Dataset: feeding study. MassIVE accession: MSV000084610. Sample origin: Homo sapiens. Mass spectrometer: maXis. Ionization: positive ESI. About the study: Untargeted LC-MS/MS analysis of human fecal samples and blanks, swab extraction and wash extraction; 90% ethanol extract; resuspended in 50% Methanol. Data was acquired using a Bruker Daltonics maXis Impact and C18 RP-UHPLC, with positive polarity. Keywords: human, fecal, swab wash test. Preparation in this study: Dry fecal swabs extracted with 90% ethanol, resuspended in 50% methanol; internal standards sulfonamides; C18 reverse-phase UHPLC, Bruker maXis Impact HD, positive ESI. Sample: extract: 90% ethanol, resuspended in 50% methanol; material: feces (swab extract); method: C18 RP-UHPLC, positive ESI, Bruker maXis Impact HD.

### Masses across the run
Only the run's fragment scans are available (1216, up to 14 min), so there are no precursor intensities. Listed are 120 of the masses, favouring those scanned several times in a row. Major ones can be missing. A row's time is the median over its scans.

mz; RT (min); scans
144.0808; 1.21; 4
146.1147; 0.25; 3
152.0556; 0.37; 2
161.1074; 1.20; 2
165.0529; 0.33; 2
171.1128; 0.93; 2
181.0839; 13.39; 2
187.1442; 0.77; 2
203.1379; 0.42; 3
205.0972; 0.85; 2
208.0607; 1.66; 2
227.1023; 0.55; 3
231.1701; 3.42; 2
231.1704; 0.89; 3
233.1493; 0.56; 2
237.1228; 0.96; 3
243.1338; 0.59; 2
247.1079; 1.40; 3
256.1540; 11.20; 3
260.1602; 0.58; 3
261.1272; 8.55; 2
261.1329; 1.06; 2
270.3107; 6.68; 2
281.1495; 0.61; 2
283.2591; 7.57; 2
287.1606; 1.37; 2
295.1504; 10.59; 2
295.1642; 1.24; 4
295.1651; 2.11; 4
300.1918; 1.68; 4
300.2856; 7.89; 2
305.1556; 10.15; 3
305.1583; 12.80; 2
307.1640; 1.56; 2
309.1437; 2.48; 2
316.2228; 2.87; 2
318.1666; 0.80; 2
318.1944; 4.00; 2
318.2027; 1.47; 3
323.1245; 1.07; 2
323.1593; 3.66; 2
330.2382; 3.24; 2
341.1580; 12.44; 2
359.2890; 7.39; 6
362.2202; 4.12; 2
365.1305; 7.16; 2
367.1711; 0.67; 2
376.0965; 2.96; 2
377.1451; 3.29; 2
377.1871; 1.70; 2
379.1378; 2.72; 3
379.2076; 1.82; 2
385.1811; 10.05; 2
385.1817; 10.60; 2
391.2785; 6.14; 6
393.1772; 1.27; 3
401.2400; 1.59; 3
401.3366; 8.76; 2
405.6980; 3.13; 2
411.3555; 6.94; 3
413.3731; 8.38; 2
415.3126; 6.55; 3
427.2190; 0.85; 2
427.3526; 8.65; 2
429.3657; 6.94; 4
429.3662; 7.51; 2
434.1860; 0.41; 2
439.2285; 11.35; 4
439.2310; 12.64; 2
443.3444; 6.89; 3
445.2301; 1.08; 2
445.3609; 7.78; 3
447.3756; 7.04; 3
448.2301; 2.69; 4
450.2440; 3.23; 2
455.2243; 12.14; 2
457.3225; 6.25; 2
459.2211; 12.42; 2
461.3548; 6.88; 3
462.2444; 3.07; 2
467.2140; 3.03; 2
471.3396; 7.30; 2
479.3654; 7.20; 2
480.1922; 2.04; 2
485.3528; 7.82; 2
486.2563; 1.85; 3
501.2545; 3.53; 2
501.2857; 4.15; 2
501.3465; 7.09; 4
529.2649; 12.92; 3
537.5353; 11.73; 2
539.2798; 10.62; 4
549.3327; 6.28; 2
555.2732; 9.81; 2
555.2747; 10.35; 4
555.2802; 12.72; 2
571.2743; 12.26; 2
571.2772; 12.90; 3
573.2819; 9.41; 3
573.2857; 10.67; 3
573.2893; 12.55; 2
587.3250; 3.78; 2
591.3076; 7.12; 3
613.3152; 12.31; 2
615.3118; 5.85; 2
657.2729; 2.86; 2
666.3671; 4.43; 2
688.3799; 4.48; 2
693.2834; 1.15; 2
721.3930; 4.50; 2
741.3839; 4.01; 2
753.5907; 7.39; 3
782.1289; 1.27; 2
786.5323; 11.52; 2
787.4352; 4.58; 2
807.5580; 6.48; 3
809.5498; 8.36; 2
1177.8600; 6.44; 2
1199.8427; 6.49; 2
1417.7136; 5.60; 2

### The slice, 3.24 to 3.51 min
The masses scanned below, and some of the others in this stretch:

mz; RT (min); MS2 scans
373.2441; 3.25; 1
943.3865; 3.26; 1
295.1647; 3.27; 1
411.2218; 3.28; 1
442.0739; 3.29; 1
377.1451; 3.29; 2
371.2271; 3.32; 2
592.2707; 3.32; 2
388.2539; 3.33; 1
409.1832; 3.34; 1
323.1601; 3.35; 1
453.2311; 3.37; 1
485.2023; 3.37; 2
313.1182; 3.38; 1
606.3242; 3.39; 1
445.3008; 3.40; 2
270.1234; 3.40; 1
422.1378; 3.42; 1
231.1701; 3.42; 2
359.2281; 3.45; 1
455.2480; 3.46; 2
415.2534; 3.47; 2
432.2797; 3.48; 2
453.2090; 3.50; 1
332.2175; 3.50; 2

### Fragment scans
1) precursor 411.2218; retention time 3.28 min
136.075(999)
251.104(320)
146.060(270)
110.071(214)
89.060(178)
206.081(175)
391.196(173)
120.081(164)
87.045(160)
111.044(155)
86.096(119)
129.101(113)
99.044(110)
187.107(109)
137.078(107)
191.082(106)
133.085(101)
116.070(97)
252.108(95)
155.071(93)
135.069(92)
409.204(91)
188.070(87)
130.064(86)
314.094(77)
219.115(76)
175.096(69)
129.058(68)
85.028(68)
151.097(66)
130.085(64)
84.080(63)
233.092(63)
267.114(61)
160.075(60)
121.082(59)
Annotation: By mass alone: 120.081 C8H10N+, 116.070 C5H10NO2+, 89.060 C4H9O2+, 86.096 C5H12N+, 85.028 C4H5O2+, 84.080 C5H10N+. Often a marker: 120.081 (phenylalanine immonium), 89.060 (polyethylene glycol unit); isomers are possible.

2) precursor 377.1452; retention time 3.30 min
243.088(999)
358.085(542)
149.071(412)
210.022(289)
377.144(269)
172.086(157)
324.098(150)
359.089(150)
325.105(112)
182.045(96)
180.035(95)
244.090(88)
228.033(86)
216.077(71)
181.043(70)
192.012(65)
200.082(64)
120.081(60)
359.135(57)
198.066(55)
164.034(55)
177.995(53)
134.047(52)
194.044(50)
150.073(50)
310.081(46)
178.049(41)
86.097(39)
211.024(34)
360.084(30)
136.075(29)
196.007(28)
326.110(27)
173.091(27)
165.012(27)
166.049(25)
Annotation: Tentatively Riboflavin, Cc1cc2nc3c(=O)[nH]c(=O)nc-3n(CC(O)C(O)C(O)CO)c2cc1C (C17H20N4O6, [M+H]+). Likely class: Pteridines and derivatives.
Candidates for C17H20N4O6 [M+H]+, with the chance of each:
  Riboflavin, Cc1cc2nc3c(=O)[nH]c(=O)nc-3n(CC(O)C(O)C(O)CO)c2cc1C (58%)
  Cc1ccc2c(nc3c(=O)[nH]c(=O)nc-3n2CC(O)C(O)C(O)CO)c1C (9%)
  other (33%)
Peak assignments:
  m/z 120.081 C8H10N+
  m/z 149.071 C8H9N2O+
  m/z 164.034 C8H6NO3+
  m/z 172.086 C10H10N3+
  m/z 178.049 C9H8NO3+
  m/z 182.045 C8H8NO4+
  m/z 194.044 C9H8NO4+
  m/z 198.066 C11H8N3O+
  m/z 200.082 C11H10N3O+
  m/z 216.077 C11H10N3O2+
  m/z 310.081 C16H12N3O4+
  m/z 324.098 C17H14N3O4+
  m/z 359.135 C17H19N4O5+
  m/z 377.144 C17H21N4O6+ precursor

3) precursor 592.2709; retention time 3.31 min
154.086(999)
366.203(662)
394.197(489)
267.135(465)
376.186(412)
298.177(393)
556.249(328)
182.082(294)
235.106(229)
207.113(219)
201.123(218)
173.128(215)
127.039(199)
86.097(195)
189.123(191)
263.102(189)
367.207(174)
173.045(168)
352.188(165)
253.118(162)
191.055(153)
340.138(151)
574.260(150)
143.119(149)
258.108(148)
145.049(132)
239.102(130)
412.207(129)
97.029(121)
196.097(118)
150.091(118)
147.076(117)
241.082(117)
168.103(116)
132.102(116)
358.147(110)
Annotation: Losses from the precursor: H2O to 574.260, 2 H2O to 556.249, C6H12O6 to 412.207. By mass alone: 86.097 C5H12N+. Often a marker: 86.097 (leucine or isoleucine immonium); isomers are possible. Candidate ion formulas, none certain: C25H42N3O13+ 0.17.

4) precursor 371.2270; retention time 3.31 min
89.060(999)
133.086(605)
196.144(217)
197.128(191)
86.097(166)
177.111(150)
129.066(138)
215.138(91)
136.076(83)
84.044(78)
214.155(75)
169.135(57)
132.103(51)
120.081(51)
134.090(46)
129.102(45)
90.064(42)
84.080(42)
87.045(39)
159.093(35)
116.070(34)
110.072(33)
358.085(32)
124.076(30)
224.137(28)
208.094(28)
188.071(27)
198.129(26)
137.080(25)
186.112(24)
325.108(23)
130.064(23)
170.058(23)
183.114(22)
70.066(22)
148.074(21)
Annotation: By mass alone: 132.103 C6H14NO2+, 120.081 C8H10N+, 89.060 C4H9O2+, 86.097 C5H12N+, 84.044 C4H6NO+. Often a marker: 89.060 (polyethylene glycol unit), 86.097 (leucine or isoleucine immonium); isomers are possible.

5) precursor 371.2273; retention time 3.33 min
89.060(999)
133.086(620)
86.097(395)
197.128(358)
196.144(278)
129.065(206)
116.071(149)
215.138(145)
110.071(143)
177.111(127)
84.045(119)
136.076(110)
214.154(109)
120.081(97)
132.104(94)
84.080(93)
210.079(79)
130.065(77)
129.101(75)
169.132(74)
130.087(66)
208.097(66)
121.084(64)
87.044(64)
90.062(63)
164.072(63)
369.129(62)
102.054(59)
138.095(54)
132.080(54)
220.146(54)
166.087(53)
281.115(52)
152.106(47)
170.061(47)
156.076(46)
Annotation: By mass alone: 130.087 C6H12NO2+, 130.065 C9H8N+, 120.081 C8H10N+, 116.071 C5H10NO2+, 102.054 C4H8NO2+, 89.060 C4H9O2+, 87.044 C4H7O2+, 86.097 C5H12N+, 84.080 C5H10N+, 84.045 C4H6NO+. Often a marker: 89.060 (polyethylene glycol unit), 86.097 (leucine or isoleucine immonium); isomers are possible.

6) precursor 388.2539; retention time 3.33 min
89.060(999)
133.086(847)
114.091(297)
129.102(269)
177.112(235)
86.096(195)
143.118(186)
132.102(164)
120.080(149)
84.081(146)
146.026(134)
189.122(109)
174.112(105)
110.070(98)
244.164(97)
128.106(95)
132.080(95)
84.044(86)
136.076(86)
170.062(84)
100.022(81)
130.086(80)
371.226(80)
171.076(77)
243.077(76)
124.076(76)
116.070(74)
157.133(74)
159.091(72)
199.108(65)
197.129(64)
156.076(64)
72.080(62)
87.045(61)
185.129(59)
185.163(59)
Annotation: Tentative composition C16H38NO9+. This scan alone may not settle the call.
Peak assignments:
  m/z 87.045 C4H7O2+
  m/z 89.060 C4H9O2+
  m/z 133.086 C6H13O3+
  m/z 174.112 C8H16NO3+
  m/z 177.112 C8H17O4+
  m/z 371.226 C16H35O9+

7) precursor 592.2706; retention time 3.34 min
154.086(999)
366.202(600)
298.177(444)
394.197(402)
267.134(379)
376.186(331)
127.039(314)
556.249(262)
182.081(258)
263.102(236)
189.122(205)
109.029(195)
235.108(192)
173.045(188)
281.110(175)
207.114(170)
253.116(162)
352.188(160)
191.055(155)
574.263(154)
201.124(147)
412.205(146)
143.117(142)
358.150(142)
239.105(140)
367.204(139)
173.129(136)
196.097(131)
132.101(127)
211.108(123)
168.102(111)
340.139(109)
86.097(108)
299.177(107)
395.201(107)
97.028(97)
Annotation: Losses from the precursor: 2 H2O to 556.249, C6H12O6 to 412.205. By mass alone: 86.097 C5H12N+. Candidate ion formulas, none certain: C25H42N3O13+ 0.13.

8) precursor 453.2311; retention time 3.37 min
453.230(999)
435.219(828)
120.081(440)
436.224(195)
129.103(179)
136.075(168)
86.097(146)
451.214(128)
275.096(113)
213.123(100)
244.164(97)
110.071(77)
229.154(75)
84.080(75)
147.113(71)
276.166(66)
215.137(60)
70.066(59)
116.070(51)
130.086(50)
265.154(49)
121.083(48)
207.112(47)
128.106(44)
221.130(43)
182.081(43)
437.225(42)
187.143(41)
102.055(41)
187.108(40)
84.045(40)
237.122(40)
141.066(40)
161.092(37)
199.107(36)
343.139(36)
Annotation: Losses from the precursor: H2O to 435.219. By mass alone: 129.103 C6H13N2O+, 120.081 C8H10N+, 116.070 C5H10NO2+, 86.097 C5H12N+, 84.080 C5H10N+, 70.066 C4H8N+. Often a marker: 120.081 (phenylalanine immonium), 86.097 (leucine or isoleucine immonium); isomers are possible. Candidate ion formulas, none certain: C25H30FN4O3+ 0.16.

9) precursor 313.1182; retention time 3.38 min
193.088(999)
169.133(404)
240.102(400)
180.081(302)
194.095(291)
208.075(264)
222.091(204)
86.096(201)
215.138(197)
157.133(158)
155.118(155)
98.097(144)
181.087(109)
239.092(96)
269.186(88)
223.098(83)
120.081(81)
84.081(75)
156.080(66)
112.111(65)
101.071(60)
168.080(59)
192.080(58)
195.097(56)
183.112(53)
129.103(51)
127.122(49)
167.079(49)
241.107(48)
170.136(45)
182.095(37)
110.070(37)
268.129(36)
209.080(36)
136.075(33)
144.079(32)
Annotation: C17H17N2O4+; most likely C17H16N2O4 as [M+H]+. No structure assigned.
Candidates for C17H16N2O4 [M+H]+, with the chance of each:
  O=C(O)C1Cc2c([nH]c3ccccc23)C(c2ccc(CO)o2)N1 (in silico) (17%)
  NC(=O)C1C2C3COC(O3)C(=O)C2C2c3ccccc3C=CN12 (4%)
  other (79%)
Peak assignments:
  m/z 84.081 C5H10N+
  m/z 101.071 C4H9N2O+
  m/z 120.081 C8H10N+
  m/z 156.080 C11H10N+
  m/z 168.080 C12H10N+
  m/z 180.081 C13H10N+
  m/z 181.087 C10H13O3+
  m/z 192.080 C14H10N+
  m/z 194.095 C14H12N+
  m/z 208.075 C14H10NO+
  m/z 222.091 C15H12NO+
  m/z 240.102 C15H14NO2+

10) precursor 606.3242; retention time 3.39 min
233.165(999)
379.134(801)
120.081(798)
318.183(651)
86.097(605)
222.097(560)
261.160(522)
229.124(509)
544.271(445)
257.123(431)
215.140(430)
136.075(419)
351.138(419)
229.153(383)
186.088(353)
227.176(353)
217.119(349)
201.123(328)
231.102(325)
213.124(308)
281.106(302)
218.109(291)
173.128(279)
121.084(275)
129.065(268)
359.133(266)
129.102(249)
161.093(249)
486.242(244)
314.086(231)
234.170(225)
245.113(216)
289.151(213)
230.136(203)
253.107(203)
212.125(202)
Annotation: By mass alone: 120.081 C8H10N+, 86.097 C5H12N+. Often a marker: 120.081 (phenylalanine immonium), 86.097 (leucine or isoleucine immonium); isomers are possible.

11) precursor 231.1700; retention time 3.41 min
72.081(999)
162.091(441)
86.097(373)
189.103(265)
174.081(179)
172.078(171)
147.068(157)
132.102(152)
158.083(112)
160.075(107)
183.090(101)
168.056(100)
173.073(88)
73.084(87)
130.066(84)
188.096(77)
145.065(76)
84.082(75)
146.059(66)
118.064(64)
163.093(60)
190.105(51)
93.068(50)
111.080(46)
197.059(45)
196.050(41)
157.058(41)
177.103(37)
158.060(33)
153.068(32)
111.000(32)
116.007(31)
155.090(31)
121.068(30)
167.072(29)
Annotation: C11H23N2O3+; most likely C11H22N2O3 as [M+H]+. No structure assigned. Much of the strong signal is not assigned to this ion.

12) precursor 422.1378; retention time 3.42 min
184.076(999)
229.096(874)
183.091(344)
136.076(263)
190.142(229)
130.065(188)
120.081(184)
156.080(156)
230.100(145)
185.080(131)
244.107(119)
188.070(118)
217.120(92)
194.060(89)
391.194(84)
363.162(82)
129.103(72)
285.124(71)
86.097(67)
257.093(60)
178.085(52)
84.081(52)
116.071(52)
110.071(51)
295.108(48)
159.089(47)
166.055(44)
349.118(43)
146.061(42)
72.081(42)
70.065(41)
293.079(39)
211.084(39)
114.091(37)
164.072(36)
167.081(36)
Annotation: By mass alone: 130.065 C9H8N+, 129.103 C6H13N2O+, 120.081 C8H10N+, 116.071 C5H10NO2+, 86.097 C5H12N+, 84.081 C5H10N+. Often a marker: 130.065 (indole methylene), 120.081 (phenylalanine immonium); isomers are possible. Candidate ion formulas, none certain: C19H24N3O6S+ 0.24.

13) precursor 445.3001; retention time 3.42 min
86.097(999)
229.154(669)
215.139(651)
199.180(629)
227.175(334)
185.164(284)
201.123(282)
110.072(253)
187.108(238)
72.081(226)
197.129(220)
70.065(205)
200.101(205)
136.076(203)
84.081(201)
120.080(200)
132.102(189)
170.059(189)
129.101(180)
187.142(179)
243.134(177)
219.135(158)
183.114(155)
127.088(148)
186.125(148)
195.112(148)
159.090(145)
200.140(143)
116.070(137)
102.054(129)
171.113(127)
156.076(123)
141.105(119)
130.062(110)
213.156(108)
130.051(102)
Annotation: C21H41N4O6+; most likely C21H40N4O6 as [M+H]+. No structure assigned. This scan alone may not settle the call.
Peak assignments:
  m/z 70.065 C4H8N+
  m/z 72.081 C4H10N+
  m/z 84.081 C5H10N+
  m/z 86.097 C5H12N+
  m/z 102.054 C4H8NO2+
  m/z 110.072 C5H8N3+
  m/z 116.070 C5H10NO2+
  m/z 120.080 C8H10N+
  m/z 129.101 C6H13N2O+
  m/z 130.051 C5H8NO3+
  m/z 130.062 C4H8N3O2+
  m/z 132.102 C6H14NO2+
  m/z 136.076 C8H10NO+
  m/z 156.076 C6H10N3O2+
  m/z 159.090 C10H11N2+
  m/z 170.059 C11H8NO+
  m/z 171.113 C8H15N2O2+
  m/z 185.164 C10H21N2O+
  m/z 187.108 C8H15N2O3+
  m/z 195.112 C10H15N2O2+
  m/z 197.129 C10H17N2O2+
  m/z 199.180 C11H23N2O+
  m/z 200.101 C8H14N3O3+
  m/z 200.140 C9H18N3O2+
  m/z 201.123 C9H17N2O3+
  m/z 215.139 C10H19N2O3+
  m/z 219.135 C9H19N2O4+
  m/z 227.175 C12H23N2O2+
  m/z 229.154 C11H21N2O3+
  m/z 243.134 C11H19N2O4+

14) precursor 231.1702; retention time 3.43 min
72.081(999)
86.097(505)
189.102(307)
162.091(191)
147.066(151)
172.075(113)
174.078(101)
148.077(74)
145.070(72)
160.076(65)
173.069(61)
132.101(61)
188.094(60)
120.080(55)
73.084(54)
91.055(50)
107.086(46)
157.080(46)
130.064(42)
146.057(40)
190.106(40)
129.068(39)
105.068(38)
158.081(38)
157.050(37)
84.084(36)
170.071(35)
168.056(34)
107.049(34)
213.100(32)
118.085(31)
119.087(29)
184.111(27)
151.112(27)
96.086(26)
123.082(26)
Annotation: C11H23N2O3+; most likely C11H22N2O3 as [M+H]+. No structure assigned. Likely class: Carboxylic acids and derivatives.
Peak assignments:
  m/z 72.081 C4H10N+
  m/z 86.097 C5H12N+
  m/z 91.055 C7H7+
  m/z 107.086 C8H11+
  m/z 120.080 C8H10N+
  m/z 132.101 C6H14NO2+

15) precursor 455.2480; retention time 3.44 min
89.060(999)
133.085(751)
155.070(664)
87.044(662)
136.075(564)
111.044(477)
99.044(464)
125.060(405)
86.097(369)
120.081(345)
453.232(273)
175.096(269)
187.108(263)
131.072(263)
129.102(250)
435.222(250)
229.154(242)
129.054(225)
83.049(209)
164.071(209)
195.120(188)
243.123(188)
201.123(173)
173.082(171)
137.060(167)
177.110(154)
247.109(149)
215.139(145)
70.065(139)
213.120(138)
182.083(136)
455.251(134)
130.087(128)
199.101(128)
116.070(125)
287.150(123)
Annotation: By mass alone: 120.081 C8H10N+, 116.070 C5H10NO2+, 89.060 C4H9O2+, 87.044 C4H7O2+, 86.097 C5H12N+, 70.065 C4H8N+. Often a marker: 120.081 (phenylalanine immonium), 89.060 (polyethylene glycol unit), 86.097 (leucine or isoleucine immonium); isomers are possible.

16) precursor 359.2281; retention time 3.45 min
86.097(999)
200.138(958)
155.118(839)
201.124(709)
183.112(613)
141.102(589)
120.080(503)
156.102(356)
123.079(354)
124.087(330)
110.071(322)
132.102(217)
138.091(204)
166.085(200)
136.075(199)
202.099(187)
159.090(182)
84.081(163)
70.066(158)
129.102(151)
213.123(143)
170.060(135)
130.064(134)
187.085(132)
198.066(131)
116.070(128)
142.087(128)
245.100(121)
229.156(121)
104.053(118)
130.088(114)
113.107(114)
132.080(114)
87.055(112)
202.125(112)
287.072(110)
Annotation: [M+H]+ of C16H30N4O5; a weak lead is Asn-Ile-Leu, CCC(C)C(NC(=O)C(N)CC(N)=O)C(=O)NC(CC(C)C)C(=O)O or something close to it. Likely class: Polypeptides.
Peak assignments:
  m/z 70.066 C4H8N+
  m/z 84.081 C5H10N+
  m/z 86.097 C5H12N+
  m/z 87.055 C3H7N2O+
  m/z 110.071 C5H8N3+
  m/z 113.107 C6H13N2+
  m/z 116.070 C5H10NO2+
  m/z 120.080 C8H10N+
  m/z 123.079 C8H11O+
  m/z 124.087 C6H10N3+
  m/z 129.102 C6H13N2O+
  m/z 130.064 C9H8N+
  m/z 132.080 C9H10N+
  m/z 132.102 C6H14NO2+
  m/z 136.075 C8H10NO+
  m/z 138.091 C8H12NO+
  m/z 141.102 C7H13N2O+
  m/z 142.087 C7H12NO2+
  m/z 155.118 C8H15N2O+
  m/z 156.102 C8H14NO2+
  m/z 166.085 C9H12NO2+
  m/z 170.060 C11H8NO+
  m/z 183.112 C9H15N2O2+
  m/z 200.138 C9H18N3O2+
  m/z 201.124 C9H17N2O3+
  m/z 213.123 C10H17N2O3+
  m/z 229.156 C11H21N2O3+

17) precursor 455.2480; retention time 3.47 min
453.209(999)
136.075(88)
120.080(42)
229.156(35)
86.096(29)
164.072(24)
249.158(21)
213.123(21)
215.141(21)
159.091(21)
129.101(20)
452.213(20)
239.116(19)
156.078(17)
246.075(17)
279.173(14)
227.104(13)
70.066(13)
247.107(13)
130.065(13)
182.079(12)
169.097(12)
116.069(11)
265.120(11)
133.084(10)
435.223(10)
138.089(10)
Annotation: Tentative composition C20H39O11+. This scan alone may not settle the call. Much of the strong signal is not assigned to this ion.

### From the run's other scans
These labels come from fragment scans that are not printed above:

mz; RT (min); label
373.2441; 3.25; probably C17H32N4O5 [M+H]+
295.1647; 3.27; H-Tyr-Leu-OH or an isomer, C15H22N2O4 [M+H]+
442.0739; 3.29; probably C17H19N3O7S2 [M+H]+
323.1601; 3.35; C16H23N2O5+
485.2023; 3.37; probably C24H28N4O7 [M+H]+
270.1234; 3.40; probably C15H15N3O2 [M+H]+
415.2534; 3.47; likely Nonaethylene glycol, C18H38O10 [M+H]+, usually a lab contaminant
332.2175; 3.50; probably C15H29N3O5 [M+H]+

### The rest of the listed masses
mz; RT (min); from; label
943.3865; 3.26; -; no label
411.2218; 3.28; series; likely an ethoxylated polymer, one of a series 44.026 Da apart in neutral mass
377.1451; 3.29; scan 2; tentatively Riboflavin, C17H20N4O6 [M+H]+
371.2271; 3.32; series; likely an ethoxylated polymer, one of a series 44.026 Da apart in neutral mass
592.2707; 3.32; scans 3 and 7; no label
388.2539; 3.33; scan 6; tentatively C16H38NO9+
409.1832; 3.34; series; likely an ethoxylated polymer, one of a series 44.026 Da apart in neutral mass
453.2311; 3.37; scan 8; no label
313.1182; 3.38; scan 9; probably C17H16N2O4 [M+H]+
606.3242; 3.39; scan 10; no label
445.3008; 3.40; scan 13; probably C21H40N4O6 [M+H]+
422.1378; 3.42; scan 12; no label
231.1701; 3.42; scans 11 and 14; probably C11H22N2O3 [M+H]+ (the spectrum may be mixed)
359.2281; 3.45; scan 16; tentatively Asn-Ile-Leu or an isomer, C16H30N4O5 [M+H]+
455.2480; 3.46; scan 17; tentatively C20H39O11+ (the spectrum may be mixed), in a PEG-type series, so probably a contaminant
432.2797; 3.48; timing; probably [M+NH4]+ of the molecule that gives 415.2534 (likely Nonaethylene glycol), usually a lab contaminant
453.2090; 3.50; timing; probably [M+K]+ of the molecule that gives 415.2534 (likely Nonaethylene glycol), usually a lab contaminant

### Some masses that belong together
- At 3.47 min, 3 masses probably come from one molecule, likely Nonaethylene glycol (C18H38O10), usually a lab contaminant: 415.2534 [M+H]+, 432.2797 [M+NH4]+ and 453.2090 [M+K]+.